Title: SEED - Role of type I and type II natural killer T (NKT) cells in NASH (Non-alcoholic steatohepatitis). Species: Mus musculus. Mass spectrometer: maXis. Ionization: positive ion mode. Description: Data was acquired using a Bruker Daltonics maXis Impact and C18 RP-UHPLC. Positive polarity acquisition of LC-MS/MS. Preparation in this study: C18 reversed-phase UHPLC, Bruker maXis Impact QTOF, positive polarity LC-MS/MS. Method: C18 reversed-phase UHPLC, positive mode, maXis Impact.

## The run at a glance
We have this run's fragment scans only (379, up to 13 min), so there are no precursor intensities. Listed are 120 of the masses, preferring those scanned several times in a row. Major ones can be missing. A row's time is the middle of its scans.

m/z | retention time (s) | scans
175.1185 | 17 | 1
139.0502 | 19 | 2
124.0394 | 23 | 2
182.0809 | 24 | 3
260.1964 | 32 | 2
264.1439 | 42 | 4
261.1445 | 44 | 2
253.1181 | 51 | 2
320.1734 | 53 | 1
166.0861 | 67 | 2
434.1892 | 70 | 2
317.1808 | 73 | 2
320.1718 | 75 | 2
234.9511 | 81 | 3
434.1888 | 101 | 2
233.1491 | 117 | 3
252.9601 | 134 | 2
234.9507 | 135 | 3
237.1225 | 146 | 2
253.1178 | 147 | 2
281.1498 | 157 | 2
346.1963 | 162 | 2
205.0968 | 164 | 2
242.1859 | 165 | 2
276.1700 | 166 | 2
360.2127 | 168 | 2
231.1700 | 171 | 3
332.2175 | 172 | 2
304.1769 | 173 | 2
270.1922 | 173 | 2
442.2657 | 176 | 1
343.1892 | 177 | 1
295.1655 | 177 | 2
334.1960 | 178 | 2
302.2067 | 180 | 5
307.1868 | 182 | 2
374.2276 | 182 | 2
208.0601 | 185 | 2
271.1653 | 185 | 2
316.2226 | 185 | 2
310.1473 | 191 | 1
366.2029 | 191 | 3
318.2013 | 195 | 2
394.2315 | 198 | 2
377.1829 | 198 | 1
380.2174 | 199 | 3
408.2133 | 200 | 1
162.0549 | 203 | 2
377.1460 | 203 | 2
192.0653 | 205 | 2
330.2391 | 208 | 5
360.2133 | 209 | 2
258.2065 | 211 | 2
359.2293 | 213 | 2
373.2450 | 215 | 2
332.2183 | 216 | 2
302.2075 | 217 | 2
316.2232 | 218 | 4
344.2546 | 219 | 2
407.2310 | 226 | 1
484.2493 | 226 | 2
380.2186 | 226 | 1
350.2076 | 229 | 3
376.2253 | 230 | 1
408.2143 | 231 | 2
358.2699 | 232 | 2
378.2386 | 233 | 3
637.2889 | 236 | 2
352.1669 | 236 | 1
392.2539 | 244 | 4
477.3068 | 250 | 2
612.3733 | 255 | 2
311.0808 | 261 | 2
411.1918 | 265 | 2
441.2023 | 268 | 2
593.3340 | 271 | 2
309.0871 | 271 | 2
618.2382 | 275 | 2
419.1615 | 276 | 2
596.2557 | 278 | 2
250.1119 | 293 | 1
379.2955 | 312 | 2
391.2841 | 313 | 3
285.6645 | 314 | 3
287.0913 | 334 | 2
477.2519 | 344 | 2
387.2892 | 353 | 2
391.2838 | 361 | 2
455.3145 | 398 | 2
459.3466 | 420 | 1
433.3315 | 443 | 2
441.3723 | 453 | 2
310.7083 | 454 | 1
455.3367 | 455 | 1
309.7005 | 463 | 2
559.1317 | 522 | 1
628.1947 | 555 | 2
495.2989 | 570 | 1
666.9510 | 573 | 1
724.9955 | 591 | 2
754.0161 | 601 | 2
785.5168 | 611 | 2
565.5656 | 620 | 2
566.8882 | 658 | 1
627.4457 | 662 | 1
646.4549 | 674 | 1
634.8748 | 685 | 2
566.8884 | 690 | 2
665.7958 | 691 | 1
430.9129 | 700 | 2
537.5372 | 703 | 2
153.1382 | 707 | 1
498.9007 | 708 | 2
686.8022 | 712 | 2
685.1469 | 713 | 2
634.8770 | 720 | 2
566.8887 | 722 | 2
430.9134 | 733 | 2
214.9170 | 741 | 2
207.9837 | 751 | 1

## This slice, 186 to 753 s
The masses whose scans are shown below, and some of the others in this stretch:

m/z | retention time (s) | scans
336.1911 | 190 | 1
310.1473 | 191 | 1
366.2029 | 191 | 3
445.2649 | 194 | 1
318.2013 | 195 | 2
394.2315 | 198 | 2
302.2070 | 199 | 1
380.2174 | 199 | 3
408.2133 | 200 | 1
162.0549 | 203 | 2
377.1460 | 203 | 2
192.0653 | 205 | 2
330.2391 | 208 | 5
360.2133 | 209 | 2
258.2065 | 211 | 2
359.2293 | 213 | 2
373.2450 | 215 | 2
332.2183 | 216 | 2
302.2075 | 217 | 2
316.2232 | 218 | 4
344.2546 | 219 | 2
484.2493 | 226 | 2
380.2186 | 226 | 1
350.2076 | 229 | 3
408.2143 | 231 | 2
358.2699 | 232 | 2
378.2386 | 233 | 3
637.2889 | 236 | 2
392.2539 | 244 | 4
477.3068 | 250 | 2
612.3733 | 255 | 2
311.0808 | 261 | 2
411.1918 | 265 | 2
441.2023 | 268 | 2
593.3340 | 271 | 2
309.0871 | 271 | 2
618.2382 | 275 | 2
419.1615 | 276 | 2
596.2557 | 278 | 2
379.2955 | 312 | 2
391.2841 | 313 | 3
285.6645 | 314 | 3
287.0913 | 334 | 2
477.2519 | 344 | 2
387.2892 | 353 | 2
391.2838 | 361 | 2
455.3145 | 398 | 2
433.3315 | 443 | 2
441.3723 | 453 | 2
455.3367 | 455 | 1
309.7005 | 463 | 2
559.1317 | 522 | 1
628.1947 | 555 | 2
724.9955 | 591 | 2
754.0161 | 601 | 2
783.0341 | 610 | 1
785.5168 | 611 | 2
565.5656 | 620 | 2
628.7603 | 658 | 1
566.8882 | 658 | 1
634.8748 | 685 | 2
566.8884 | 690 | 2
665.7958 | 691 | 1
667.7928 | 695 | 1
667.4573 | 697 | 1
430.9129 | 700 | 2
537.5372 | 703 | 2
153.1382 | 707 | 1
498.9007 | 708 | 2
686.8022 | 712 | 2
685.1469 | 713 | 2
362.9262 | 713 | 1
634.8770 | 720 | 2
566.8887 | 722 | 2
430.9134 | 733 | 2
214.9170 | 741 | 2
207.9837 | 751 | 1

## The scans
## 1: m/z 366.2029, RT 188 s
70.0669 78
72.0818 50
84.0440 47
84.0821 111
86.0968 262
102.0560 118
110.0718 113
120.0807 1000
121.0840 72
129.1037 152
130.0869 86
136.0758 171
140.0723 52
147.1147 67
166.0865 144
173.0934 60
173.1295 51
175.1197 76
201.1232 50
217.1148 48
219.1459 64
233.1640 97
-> C18H28N3O5+; most likely C18H27N3O5 as [M+H]+. No structure assigned. Likely class: Polypeptides.
Possible structures for C18H27N3O5 [M+H]+ (probability):
Leu-Phe-Ser, CC(C)CC(N)C(=O)NC(Cc1ccccc1)C(=O)NC(CO)C(=O)O (0.15)
Leu-Ser-Phe, CC(C)CC(N)C(=O)NC(CO)C(=O)NC(Cc1ccccc1)C(=O)O (0.04)
something else (0.81)

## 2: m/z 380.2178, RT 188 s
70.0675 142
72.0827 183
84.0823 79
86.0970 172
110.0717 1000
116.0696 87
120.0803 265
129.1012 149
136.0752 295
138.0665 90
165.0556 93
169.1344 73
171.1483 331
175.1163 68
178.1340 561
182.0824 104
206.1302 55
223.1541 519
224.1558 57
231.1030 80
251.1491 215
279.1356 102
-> [M+H]+ of C19H29N3O5; a weak lead is Val-Val-Tyr, CC(C)C(N)C(=O)NC(C(=O)NC(Cc1ccc(O)cc1)C(=O)O)C(C)C or something close to it. Likely class: Polypeptides.

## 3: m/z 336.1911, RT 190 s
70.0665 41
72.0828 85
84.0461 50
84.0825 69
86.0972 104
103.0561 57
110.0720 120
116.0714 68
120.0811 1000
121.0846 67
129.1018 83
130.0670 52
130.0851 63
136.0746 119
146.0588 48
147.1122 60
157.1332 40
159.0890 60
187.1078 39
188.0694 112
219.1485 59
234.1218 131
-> [M+CH3CN+H]+ of C15H22N2O4; a weak lead is H-Leu-Tyr-OH, CC(C)CC(N)C(=O)NC(Cc1ccc(O)cc1)C(=O)O or something close to it. Another ion of the same compound would help confirm this.

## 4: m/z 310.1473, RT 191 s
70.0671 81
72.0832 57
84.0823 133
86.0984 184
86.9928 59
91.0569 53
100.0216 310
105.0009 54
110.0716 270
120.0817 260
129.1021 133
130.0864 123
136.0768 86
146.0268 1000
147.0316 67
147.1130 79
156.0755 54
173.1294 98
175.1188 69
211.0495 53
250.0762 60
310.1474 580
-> C16H24NO3S+; most likely C16H23NO3S as [M+H]+. No structure assigned. This scan alone may not settle the call.
Possible structures for C16H23NO3S [M+H]+ (probability):
CCC(C)(C)c1ccc(OCC2NC(C(=O)O)CS2)cc1 (0.21)
Cc1ccc(C(C)(C)C)c(OCC2NC(C(=O)O)CS2)c1 (0.04)
something else (0.75)

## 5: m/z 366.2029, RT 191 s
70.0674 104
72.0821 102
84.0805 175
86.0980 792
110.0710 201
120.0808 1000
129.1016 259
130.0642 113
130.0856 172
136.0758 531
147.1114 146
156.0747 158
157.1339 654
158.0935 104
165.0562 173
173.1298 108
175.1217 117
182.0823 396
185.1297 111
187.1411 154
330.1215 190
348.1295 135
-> C18H28N3O5+; most likely C18H27N3O5 as [M+H]+. No structure assigned. Likely class: Polypeptides. This scan alone may not settle the call.
Possible structures for C18H27N3O5 [M+H]+ (probability):
Leu-Phe-Ser, CC(C)CC(N)C(=O)NC(Cc1ccccc1)C(=O)NC(CO)C(=O)O (0.14)
Leu-Ser-Phe, CC(C)CC(N)C(=O)NC(CO)C(=O)NC(Cc1ccccc1)C(=O)O (0.03)
something else (0.83)

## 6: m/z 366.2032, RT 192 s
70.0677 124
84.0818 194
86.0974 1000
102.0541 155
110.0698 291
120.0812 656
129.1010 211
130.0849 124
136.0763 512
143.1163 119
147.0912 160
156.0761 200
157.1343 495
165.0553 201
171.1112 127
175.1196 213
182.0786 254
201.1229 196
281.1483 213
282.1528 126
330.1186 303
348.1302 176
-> Composition C18H28N3O5+; not identified further. This scan alone may not settle the call.

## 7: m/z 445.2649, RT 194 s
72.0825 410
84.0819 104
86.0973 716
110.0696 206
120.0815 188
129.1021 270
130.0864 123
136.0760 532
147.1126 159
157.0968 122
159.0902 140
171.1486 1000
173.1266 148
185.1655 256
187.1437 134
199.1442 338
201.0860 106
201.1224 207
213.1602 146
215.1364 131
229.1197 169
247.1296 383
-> C20H37N4O7+; most likely C20H36N4O7 as [M+H]+. No structure assigned. This scan alone may not settle the call.

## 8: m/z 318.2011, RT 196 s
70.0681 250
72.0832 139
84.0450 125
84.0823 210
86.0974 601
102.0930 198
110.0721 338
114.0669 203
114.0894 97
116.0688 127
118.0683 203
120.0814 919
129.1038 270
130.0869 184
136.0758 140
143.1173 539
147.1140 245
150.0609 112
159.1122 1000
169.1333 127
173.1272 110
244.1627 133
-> C14H28N3O5+; most likely C14H27N3O5 as [M+H]+. No structure assigned. This scan alone may not settle the call.
Possible structures for C14H27N3O5 [M+H]+ (probability):
Ser-Val-Leu, CC(C)CC(NC(=O)C(NC(=O)C(N)CO)C(C)C)C(=O)O (0.06)
Ser-Val-Ile, CCC(C)C(NC(=O)C(NC(=O)C(N)CO)C(C)C)C(=O)O (0.04)
Ser-Leu-Val, CC(C)CC(NC(=O)C(N)CO)C(=O)NC(C(=O)O)C(C)C (0.03)
something else (0.87)

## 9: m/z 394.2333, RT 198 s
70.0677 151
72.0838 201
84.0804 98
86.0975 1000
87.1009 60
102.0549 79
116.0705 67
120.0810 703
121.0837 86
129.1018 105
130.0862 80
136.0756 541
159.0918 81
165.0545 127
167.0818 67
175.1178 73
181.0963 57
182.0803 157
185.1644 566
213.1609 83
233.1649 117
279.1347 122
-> Assigned ions: 185.1644 C10H21N2O+, 136.0756 C8H10NO+. Composition C20H32N3O5+; not identified further. Likely class: Polypeptides.

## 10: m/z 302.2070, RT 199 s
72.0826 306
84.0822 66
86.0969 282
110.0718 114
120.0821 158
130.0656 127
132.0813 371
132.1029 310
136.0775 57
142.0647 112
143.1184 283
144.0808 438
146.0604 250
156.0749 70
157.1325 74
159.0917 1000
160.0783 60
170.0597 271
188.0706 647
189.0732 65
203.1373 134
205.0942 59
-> Tentative composition C14H28N3O4+.

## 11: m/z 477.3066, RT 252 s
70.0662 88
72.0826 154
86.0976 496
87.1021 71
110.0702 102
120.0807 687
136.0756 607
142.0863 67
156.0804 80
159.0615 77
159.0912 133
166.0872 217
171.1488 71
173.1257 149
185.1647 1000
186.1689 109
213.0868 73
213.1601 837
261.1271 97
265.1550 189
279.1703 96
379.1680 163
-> Fragments: 213.1601 C11H21N2O2+, 185.1647 C10H21N2O+. C25H41N4O5+; most likely C25H40N4O5 as [M+H]+. No structure assigned. Likely class: Polypeptides.
Possible structures for C25H40N4O5 [M+H]+ (probability):
CC(C)CC(N)C(=O)NC(C(=O)NC(C(=O)NC(Cc1ccccc1)C(=O)O)C(C)C)C(C)C (in silico) (0.10)
CCC(C)C(N)C(=O)NC(C(=O)NC(C(=O)NC(Cc1ccccc1)C(=O)O)C(C)C)C(C)C (in silico) (0.04)
CC(C)CC(NC(=O)C(N)C(C)C)C(=O)NC(C(=O)NC(Cc1ccccc1)C(=O)O)C(C)C (in silico) (0.03)
something else (0.83)

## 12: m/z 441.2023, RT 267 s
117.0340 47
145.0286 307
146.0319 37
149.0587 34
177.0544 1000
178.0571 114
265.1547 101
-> Neutral losses: C10H8O3 (a feruloyl unit) to 265.1547. Diagnostic: 177.0544 feruloyl acylium. Level 3: C24H28N2O6 | [M+H]+ | Diferuloyl putrescine or isomer | COc1cc(C=CC(=O)NCCCCNC(=O)C=Cc2ccc(O)c(OC)c2)ccc1O. Belongs to Phenols.

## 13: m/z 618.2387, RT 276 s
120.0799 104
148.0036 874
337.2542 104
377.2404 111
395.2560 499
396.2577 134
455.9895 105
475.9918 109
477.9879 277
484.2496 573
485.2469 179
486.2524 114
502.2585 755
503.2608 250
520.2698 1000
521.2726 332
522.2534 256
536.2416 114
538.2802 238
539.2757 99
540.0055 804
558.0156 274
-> Assigned product ions: 538.2802 C26H45NNaO7S+, 520.2698 C26H43NNaO6S+, 484.2496 C22H39NNaO9+. C26H45NNaO10S2+; most likely C26H45NO10S2 as [M+Na]+. No structure assigned. Likely class: Steroids and steroid derivatives.
Possible structures for C26H45NO10S2 [M+Na]+ (probability):
3-Sulfocholyltaurine, CC(CCC(=O)NCCS(=O)(=O)O)C1CCC2C3C(O)CC4CC(OS(=O)(=O)O)CCC4(C)C3CC(O)C12C (0.07)
CC(CCC(=O)NCCS(=O)(=O)O)C1CCC2C3C(OS(=O)(=O)O)CC4CC(O)CCC4(C)C3CC(O)C12C (0.03)
something else (0.90)

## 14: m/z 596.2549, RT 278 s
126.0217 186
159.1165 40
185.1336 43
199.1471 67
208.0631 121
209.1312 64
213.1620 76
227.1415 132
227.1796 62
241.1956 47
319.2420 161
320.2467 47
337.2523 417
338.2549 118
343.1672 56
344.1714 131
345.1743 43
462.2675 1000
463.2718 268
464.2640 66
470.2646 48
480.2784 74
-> Appears at about the same time as scan 13, and together they fit one molecule, C26H45NO10S2, as [M+Na]+ there and [M+H]+ here. [M+H]+ of C26H45NO10S2; a weak lead is 3-Sulfocholyltaurine, CC(CCC(=O)NCCS(=O)(=O)O)C1CCC2C3C(O)CC4CC(OS(=O)(=O)O)CCC4(C)C3CC(O)C12C or something close to it. Likely class: Steroids and steroid derivatives.
Possible structures for C26H45NO10S2 [M+H]+ (probability):
3-Sulfocholyltaurine, CC(CCC(=O)NCCS(=O)(=O)O)C1CCC2C3C(O)CC4CC(OS(=O)(=O)O)CCC4(C)C3CC(O)C12C (0.40)
CC(CCC(=O)NCCS(=O)(=O)O)C1CCC2C3C(OS(=O)(=O)O)CC4CC(O)CCC4(C)C3CC(O)C12C (0.13)
CC(CCC(=O)NCCS(=O)(=O)O)C1CCC2C3C(OS(=O)(=O)O)C(O)C4CC(O)CCC4(C)C3CCC12C (0.06)
something else (0.41)

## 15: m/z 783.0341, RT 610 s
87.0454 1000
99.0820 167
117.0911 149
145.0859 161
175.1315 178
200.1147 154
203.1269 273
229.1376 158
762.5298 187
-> Low-mass fragments fit 145.0859 C7H13O3+, 117.0911 C6H13O2+.

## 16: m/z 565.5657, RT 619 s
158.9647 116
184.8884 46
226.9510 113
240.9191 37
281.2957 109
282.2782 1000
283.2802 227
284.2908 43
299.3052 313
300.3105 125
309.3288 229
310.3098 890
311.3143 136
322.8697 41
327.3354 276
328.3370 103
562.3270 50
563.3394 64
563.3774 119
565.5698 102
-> Tentative composition C36H73N2O2+. The call may need more than this one scan.
Possible structures for C36H72N2O2 [M+H]+ (probability):
N-[2-(hexadecanoylamino)ethyl]octadecanamide, CCCCCCCCCCCCCCCCCC(=O)NCCNC(=O)CCCCCCCCCCCCCCC (0.11)
CCCCCCCCCCCCCCCC(=O)NCCN(CC)C(=O)CCCCCCCCCCCCCCC (in silico) (0.05)
something else (0.84)

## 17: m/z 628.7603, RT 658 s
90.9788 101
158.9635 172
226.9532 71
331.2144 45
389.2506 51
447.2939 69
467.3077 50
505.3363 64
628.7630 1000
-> Likely inorganic or metal-containing ion. This scan alone may not settle the call.

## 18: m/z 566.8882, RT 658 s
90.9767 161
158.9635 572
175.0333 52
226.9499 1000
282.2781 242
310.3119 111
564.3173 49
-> Likely salt cluster ion.

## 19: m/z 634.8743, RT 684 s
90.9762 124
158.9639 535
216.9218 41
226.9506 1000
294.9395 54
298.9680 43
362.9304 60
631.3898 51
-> Likely salt cluster ion.

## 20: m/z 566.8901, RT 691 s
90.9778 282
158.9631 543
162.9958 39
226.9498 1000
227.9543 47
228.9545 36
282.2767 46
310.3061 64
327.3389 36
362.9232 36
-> Likely salt cluster ion.

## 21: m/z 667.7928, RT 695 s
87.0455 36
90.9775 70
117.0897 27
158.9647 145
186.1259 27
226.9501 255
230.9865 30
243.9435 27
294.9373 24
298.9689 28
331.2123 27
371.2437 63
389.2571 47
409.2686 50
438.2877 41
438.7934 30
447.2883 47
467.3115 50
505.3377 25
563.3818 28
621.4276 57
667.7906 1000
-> Likely inorganic or metal-containing ion. This scan alone may not settle the call.

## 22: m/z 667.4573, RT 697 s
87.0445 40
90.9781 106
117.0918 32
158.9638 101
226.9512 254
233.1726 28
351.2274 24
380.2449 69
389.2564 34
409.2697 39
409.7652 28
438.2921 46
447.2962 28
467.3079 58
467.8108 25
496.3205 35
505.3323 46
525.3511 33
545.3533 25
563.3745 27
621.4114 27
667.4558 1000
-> Low-mass fragments fit 87.0445 C4H7O2+.

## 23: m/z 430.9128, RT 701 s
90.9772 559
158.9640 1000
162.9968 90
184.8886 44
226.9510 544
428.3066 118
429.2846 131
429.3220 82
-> Likely salt cluster ion.

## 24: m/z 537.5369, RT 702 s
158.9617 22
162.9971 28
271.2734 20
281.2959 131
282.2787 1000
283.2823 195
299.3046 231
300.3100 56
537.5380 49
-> [M+H]+ of C34H68N2O2; a weak lead is N-[2-(hexadecanoylamino)ethyl]hexadecanamide, CCCCCCCCCCCCCCCC(=O)NCCNC(=O)CCCCCCCCCCCCCCC or something close to it. Likely class: Fatty Acyls.

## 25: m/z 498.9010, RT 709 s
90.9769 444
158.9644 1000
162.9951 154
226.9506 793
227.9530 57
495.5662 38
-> Likely salt cluster ion.

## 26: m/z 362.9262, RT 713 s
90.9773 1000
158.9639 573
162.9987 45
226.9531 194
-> Likely salt cluster ion.

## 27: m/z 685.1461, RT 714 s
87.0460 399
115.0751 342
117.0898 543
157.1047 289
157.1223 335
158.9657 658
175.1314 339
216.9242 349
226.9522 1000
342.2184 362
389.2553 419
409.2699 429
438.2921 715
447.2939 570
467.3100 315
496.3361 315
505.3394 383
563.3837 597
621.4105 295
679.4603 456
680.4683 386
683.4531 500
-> Likely inorganic or metal-containing ion. This scan alone may not settle the call.

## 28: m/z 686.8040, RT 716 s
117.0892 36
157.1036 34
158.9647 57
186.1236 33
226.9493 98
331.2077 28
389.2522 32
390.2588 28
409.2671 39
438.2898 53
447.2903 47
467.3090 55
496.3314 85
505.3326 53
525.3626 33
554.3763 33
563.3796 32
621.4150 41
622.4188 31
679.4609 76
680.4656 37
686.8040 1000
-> Likely inorganic or metal-containing ion. This scan alone may not settle the call.

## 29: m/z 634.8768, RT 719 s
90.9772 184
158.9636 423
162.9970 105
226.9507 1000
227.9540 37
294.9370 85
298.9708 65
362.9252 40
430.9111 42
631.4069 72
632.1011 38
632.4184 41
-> Likely salt cluster ion.

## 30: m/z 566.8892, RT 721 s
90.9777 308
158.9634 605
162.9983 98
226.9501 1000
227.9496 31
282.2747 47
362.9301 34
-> Likely salt cluster ion.

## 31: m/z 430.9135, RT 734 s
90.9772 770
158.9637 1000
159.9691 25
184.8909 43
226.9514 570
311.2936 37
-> Likely salt cluster ion.

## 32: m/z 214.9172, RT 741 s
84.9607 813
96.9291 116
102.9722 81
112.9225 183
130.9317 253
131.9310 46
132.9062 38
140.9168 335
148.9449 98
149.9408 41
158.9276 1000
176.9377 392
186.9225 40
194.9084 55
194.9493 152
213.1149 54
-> Likely inorganic or metal-containing ion.

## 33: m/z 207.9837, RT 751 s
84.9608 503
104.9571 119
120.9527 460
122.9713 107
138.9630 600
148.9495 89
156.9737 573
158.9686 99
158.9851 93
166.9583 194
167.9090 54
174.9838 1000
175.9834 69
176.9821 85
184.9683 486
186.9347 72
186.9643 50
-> Likely inorganic or metal-containing ion.

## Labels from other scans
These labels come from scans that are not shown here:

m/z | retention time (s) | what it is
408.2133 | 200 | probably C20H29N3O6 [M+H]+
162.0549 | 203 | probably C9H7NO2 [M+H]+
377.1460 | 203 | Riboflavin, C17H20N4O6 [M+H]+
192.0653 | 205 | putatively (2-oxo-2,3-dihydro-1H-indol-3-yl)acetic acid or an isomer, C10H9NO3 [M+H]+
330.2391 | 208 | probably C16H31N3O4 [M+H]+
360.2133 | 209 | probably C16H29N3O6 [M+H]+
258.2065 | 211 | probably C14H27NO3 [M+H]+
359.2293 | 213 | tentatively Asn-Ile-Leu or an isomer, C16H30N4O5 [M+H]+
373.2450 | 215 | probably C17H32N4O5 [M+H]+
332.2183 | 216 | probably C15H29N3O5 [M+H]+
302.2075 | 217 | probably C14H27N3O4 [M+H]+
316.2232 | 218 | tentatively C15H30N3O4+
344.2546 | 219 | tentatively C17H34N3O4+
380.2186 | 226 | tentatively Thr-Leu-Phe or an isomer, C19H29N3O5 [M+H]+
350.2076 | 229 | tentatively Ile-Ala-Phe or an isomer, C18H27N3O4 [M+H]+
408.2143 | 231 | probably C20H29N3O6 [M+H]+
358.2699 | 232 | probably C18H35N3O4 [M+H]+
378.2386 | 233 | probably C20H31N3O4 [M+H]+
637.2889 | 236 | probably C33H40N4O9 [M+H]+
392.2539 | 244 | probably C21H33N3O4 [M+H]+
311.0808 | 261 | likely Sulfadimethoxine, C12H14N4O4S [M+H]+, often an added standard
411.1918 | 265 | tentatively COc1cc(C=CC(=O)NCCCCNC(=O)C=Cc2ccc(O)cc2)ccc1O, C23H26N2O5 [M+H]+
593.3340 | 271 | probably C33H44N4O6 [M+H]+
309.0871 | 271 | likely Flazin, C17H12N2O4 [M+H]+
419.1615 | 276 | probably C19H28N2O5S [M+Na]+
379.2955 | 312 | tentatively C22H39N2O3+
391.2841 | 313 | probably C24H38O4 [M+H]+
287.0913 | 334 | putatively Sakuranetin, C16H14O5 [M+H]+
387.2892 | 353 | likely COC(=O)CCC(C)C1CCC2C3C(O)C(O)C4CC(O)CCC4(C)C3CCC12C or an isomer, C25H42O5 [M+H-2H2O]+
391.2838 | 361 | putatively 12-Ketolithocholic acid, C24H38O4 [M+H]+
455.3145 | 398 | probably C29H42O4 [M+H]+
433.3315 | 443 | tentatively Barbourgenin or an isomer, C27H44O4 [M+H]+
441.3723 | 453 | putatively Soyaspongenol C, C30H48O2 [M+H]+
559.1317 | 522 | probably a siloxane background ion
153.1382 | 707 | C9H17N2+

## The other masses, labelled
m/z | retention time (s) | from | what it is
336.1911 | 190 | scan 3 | tentatively H-Leu-Tyr-OH or an isomer, C15H22N2O4 [M+CH3CN+H]+
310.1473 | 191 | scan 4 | probably C16H23NO3S [M+H]+
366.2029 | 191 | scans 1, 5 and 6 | probably C18H27N3O5 [M+H]+
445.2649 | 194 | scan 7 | probably C20H36N4O7 [M+H]+
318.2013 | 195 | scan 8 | probably C14H27N3O5 [M+H]+
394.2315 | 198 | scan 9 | C20H32N3O5+
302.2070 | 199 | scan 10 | tentatively C14H28N3O4+
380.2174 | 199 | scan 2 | tentatively Val-Val-Tyr or an isomer, C19H29N3O5 [M+H]+
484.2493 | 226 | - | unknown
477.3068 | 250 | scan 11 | probably C25H40N4O5 [M+H]+
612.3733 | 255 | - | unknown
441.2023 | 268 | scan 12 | tentatively Diferuloyl putrescine or an isomer, C24H28N2O6 [M+H]+
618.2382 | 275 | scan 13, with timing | probably [M+Na]+ of the molecule that gives 596.2557 (tentatively 3-Sulfocholyltaurine or an isomer)
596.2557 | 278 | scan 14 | tentatively 3-Sulfocholyltaurine or an isomer, C26H45NO10S2 [M+H]+
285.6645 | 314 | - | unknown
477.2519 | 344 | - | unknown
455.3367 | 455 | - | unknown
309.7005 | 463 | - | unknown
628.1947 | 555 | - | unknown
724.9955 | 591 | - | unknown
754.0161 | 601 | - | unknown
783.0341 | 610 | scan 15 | unknown
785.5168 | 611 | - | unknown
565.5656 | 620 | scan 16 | tentatively C36H73N2O2+
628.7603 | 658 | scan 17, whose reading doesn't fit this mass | unknown
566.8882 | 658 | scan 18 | probably a salt cluster ion
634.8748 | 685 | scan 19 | probably a salt cluster ion
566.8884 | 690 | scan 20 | probably a salt cluster ion
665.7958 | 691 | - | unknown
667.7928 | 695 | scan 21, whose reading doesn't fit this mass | unknown
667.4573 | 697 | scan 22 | unknown
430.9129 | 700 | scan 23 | probably a salt cluster ion
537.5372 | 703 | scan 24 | tentatively N-[2-(hexadecanoylamino)ethyl]hexadecanamide or an isomer, C34H68N2O2 [M+H]+, usually a lab contaminant
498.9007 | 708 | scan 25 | probably a salt cluster ion
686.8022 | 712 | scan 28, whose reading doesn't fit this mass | unknown
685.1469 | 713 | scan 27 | probably an inorganic or metal-containing ion
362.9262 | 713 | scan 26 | probably a salt cluster ion
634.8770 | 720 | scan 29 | probably a salt cluster ion
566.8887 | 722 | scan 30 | probably a salt cluster ion
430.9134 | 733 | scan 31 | probably a salt cluster ion
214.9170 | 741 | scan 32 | probably an inorganic or metal-containing ion
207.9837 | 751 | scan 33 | probably an inorganic or metal-containing ion

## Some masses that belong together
- At 278 s, 2 masses probably come from one molecule, tentatively 3-Sulfocholyltaurine or an isomer (C26H45NO10S2): 596.2557 [M+H]+ and 618.2382 [M+Na]+.